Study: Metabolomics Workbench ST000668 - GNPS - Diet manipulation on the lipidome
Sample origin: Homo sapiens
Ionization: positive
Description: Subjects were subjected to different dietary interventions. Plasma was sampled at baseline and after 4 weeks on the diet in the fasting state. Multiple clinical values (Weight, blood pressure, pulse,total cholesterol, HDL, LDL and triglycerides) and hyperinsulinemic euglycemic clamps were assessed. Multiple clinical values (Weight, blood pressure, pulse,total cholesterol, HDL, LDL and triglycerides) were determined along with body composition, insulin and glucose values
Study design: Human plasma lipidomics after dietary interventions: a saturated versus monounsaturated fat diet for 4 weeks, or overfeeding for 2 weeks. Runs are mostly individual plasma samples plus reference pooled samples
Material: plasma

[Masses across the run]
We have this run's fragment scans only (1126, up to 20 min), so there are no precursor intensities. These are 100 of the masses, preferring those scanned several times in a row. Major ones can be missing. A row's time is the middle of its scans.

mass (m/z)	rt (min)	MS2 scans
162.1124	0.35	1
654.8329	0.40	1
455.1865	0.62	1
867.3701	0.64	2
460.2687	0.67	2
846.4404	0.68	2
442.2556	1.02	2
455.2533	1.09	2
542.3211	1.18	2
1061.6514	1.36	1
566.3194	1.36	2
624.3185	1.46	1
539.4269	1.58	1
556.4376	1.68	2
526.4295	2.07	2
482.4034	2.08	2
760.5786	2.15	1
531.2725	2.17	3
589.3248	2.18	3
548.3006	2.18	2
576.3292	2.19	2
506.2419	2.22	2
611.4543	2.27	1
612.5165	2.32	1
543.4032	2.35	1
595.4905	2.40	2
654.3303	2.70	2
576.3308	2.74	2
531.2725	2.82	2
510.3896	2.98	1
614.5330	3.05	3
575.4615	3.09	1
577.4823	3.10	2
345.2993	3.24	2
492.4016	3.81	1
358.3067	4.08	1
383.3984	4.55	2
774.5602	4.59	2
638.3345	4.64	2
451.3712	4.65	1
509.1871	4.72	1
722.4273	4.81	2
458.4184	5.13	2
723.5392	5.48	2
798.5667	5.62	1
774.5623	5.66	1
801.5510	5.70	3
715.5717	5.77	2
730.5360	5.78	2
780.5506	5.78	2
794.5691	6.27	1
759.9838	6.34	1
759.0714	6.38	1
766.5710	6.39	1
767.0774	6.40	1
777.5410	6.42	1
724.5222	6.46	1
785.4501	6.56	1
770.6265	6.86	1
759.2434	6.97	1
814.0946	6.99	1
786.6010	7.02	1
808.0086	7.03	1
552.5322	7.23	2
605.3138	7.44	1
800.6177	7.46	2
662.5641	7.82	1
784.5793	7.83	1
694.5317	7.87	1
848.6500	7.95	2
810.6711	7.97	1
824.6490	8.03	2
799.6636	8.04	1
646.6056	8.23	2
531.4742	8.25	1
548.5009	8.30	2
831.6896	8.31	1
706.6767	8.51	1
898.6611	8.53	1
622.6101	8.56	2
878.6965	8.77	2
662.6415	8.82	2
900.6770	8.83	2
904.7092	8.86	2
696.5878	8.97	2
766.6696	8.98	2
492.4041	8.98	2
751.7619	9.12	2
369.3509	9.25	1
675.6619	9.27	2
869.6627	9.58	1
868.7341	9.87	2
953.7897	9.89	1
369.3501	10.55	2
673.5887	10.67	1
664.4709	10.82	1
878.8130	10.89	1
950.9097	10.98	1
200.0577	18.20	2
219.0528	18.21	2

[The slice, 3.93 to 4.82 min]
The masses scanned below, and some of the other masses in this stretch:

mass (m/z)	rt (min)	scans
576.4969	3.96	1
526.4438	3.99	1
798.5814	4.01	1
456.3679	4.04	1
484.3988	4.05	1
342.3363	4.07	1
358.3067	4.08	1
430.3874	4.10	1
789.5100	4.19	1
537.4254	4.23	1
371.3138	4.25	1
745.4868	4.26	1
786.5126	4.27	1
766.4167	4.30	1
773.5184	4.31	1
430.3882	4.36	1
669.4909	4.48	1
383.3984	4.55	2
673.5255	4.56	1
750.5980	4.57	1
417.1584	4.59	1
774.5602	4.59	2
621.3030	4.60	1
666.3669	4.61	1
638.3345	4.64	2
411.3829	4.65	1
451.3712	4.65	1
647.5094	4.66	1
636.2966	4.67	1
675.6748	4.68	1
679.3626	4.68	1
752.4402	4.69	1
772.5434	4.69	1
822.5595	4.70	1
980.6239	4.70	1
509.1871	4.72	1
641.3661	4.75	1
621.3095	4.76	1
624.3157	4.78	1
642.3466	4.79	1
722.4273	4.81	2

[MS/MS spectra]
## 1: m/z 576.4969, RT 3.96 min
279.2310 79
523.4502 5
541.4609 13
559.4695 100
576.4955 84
Ion C36H66NO4+, likely [M+NH4]+ of C36H62O4; structure open. Class: Fatty Acyls.
Fragment ions:
- m/z 576.4955 C36H66NO4+ precursor
- m/z 559.4695 C36H63O4+
- m/z 541.4609 C36H61O3+
- m/z 523.4502 C36H59O2+
- m/z 279.2310 C18H31O2+

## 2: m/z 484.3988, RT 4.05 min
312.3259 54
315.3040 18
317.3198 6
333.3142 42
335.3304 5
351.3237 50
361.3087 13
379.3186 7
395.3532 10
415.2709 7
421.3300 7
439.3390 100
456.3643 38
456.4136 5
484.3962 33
Formula candidates: C28H54NO5+, score 0.62. If C28H54NO5+: fragment formulas: 439.3390 C26H47O5+, 421.3300 C26H45O4+, 395.3532 C25H47O3+, 379.3186 C24H43O3+, 351.3237 C23H43O2+, 335.3304 C23H43O+, 333.3142 C23H41O+, 317.3198 C23H41+, 312.3259 C20H42NO+.

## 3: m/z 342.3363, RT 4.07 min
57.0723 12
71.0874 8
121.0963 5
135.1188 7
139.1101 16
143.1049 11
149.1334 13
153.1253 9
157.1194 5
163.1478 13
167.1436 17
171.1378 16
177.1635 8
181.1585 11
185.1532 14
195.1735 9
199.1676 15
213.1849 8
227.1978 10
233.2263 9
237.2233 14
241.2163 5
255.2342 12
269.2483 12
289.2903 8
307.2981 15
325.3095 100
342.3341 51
Composition C21H44NO2+; not identified further.
Fragment ions:
- m/z 342.3341 C21H44NO2+ precursor
- m/z 325.3095 C21H41O2+
- m/z 307.2981 C21H39O+
- m/z 289.2903 C21H37+
- m/z 269.2483 C17H33O2+
- m/z 241.2163 C15H29O2+
- m/z 213.1849 C13H25O2+
- m/z 185.1532 C11H21O2+
- m/z 181.1585 C12H21O+
- m/z 177.1635 C13H21+
- m/z 171.1378 C10H19O2+
- m/z 167.1436 C11H19O+
- m/z 163.1478 C12H19+

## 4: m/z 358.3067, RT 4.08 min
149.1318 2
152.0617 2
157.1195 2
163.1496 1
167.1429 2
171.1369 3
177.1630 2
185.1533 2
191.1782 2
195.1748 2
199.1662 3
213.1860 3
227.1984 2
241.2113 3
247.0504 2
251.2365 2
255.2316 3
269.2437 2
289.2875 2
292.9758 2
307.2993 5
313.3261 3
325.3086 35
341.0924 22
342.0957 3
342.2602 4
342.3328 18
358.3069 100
Ion formula probably C22H41NNaO+. Another ion of the same compound would help confirm this.

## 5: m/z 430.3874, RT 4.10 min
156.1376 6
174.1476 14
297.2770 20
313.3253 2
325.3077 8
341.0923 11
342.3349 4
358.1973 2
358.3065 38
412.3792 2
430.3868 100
Composition C25H52NO4+; not identified further. Class: Fatty Acyls. A better scan would help confirm this.
Fragment ions:
- m/z 430.3868 C25H52NO4+ precursor
- m/z 412.3792 C25H50NO3+
- m/z 342.3349 C21H44NO2+
- m/z 325.3077 C21H41O2+
- m/z 297.2770 C19H37O2+
- m/z 174.1476 C9H20NO2+
- m/z 156.1376 C9H18NO+

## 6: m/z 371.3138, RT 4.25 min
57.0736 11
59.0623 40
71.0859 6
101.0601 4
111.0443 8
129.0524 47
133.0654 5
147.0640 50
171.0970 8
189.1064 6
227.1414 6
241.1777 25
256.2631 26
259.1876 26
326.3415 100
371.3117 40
Composition C22H43O4+; not identified further. A better scan would help confirm this. Much of the strong signal is not assigned to this ion.

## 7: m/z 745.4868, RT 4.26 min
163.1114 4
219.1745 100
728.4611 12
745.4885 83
[M+NH4]+ of C44H61N3O6; best candidate, uncertain: CC(C)(C)c1cc(Cn2c(=O)n(Cc3cc(C(C)(C)C)c(O)c(C(C)(C)C)c3)c(=O)n(Cc3cc(C(C)(C)C)c(O)c(C(C)(C)C)c3)c2=O)ccc1O. Class: Benzene and substituted derivatives.
Fragment ions:
- m/z 745.4885 C44H65N4O6+ precursor
- m/z 728.4611 C44H62N3O6+
- m/z 219.1745 C15H23O+
- m/z 163.1114 C11H15O+
Candidates for C44H61N3O6 [M+NH4]+, with the chance of each:
- CC(C)(C)c1cc(Cn2c(=O)n(Cc3cc(C(C)(C)C)c(O)c(C(C)(C)C)c3)c(=O)n(Cc3cc(C(C)(C)C)c(O)c(C(C)(C)C)c3)c2=O)ccc1O: 67%
- other: 33%

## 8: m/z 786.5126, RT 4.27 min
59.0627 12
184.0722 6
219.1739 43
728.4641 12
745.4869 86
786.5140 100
Ion formula probably C46H68N5O6+. Another ion of the same compound would help confirm this.
Fragment ions:
- m/z 786.5140 C46H68N5O6+ precursor
- m/z 745.4869 C44H65N4O6+
- m/z 728.4641 C44H62N3O6+
- m/z 219.1739 C15H23O+

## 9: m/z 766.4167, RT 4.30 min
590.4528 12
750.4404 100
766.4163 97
Comes out with scan 7, and together they fit one molecule, C44H61N3O6, as [M+NH4]+ there and [M+K]+ here. So this ion is probably C44H61KN3O6+.

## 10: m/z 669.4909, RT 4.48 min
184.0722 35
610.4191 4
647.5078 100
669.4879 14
Composition C35H71N2NaO6P+; not identified further. Much of the strong signal is not assigned to this ion.

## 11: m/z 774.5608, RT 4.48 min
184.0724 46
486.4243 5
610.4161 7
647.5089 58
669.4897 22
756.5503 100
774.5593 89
Tentatively the lipid PC 34:2;O (C42H80NO9P, [M+H]+). A better scan would help confirm this.
Fragment ions:
- m/z 774.5593 C42H81NO9P+ precursor
- m/z 756.5503 C42H79NO8P+
- m/z 184.0724 C5H15NO4P+

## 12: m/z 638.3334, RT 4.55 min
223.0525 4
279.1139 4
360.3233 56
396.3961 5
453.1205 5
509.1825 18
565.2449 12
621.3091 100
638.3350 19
Ion formula probably C33H54NO7P2+.
Fragment ions:
- m/z 638.3350 C33H54NO7P2+ precursor
- m/z 621.3091 C33H51O7P2+
- m/z 565.2449 C29H43O7P2+
- m/z 509.1825 C25H35O7P2+
- m/z 453.1205 C21H27O7P2+
- m/z 279.1139 C15H20O3P+
Candidates for C33H50O7P2 [M+NH4]+, with the chance of each:
- CC(C)(C)c1ccc(OP2OCC3(CO2)COP(=O)(Oc2ccc(C(C)(C)C)cc2C(C)(C)C)OC3)c(C(C)(C)C)c1: 39%
- other: 61%

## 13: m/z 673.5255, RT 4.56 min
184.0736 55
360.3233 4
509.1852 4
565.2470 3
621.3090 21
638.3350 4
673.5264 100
SM 32:2;O2, C37H73N2O6P, [M+H]+; sphingomyelin by its class-specific fragments.
Fragment ions:
- m/z 673.5264 C37H74N2O6P+ precursor
- m/z 184.0736 C5H15NO4P+

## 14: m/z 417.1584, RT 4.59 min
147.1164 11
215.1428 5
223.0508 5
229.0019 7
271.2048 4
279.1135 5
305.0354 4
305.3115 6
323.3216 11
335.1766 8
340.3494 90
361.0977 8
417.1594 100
Composition C19H31O6P2+; not identified further. A better scan would help confirm this.

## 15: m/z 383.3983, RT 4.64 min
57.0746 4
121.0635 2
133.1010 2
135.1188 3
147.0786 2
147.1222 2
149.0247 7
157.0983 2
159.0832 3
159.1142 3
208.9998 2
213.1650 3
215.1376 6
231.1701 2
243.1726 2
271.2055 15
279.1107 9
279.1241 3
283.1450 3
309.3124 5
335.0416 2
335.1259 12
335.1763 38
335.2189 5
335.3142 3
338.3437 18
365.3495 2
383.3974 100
Ion formula probably C24H51N2O+. A better scan would help confirm this.

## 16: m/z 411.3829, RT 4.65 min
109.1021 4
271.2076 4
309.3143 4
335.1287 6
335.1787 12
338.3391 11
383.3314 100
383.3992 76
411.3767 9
Ion formula probably C26H51O3+. A better scan would help confirm this. Much of the strong signal is not assigned to this ion.

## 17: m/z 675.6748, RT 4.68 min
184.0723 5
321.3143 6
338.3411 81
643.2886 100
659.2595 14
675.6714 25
Composition C44H87N2O2+; not identified further. A better scan would help confirm this.

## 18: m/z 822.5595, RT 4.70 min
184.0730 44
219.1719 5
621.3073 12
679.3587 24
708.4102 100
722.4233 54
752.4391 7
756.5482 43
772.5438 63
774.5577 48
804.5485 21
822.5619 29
Ion formula probably C46H81NO9P+. A better scan would help confirm this.

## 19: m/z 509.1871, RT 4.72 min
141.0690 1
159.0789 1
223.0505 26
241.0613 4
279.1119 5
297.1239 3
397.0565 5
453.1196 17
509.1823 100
Reads as metal adduct ion.

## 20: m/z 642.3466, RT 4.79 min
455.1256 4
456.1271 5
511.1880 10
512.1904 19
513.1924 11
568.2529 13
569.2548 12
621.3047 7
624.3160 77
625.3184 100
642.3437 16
Formula candidates: C32H52NO12+, score 0.46.

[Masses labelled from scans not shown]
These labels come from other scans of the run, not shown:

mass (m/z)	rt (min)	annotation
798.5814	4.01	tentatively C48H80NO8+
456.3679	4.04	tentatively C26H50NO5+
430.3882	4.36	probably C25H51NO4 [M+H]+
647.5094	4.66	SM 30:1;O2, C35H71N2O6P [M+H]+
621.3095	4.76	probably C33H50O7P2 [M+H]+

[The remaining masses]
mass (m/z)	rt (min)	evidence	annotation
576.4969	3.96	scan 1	probably C36H62O4 [M+NH4]+
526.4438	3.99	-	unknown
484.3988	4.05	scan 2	unknown
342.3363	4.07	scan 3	C21H44NO2+
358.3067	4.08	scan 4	tentatively C22H41NNaO+
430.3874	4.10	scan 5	probably C25H52NO4+
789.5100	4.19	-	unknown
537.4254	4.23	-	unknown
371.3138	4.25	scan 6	probably C22H43O4+ (the spectrum may be mixed)
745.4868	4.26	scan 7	tentatively CC(C)(C)c1cc(Cn2c(=O)n(Cc3cc(C(C)(C)C)c(O)c(C(C)(C)C)c3)c(=O)n(Cc3cc(C(C)(C)C)c(O)c(C(C)(C)C)c3)c2=O)ccc1O, C44H61N3O6 [M+NH4]+, usually a lab contaminant
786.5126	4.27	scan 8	tentatively C46H68N5O6+
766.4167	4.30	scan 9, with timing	probably [M+K]+ of the molecule that gives 745.4868 (C44H61N3O6), usually a lab contaminant
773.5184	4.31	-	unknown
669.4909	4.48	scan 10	probably C35H71N2NaO6P+ (the spectrum may be mixed)
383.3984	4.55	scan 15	tentatively C24H51N2O+
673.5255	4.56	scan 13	SM 32:2;O2, C37H73N2O6P [M+H]+
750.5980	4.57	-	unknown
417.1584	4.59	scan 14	probably C19H31O6P2+
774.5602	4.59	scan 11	tentatively PC 34:2;O, C42H80NO9P [M+H]+
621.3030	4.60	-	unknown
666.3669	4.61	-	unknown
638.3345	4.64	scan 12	tentatively C33H54NO7P2+
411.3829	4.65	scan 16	tentatively C26H51O3+ (the spectrum may be mixed)
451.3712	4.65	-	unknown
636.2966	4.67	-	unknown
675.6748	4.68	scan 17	probably C44H87N2O2+
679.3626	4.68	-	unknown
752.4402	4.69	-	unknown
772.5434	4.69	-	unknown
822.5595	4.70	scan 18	tentatively C46H81NO9P+
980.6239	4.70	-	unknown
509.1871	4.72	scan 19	probably a metal adduct ion
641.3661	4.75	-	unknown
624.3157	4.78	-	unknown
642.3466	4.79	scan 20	unknown
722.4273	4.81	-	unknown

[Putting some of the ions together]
- At 4.26 min, 2 masses probably come from one molecule, tentatively CC(C)(C)c1cc(Cn2c(=O)n(Cc3cc(C(C)(C)C)c(O)c(C(C)(C)C)c3)c(=O)n(Cc3cc(C(C)(C)C)c(O)c(C(C)(C)C)c3)c2=O)ccc1O (C44H61N3O6), usually a lab contaminant: 745.4868 [M+NH4]+ and 766.4167 [M+K]+.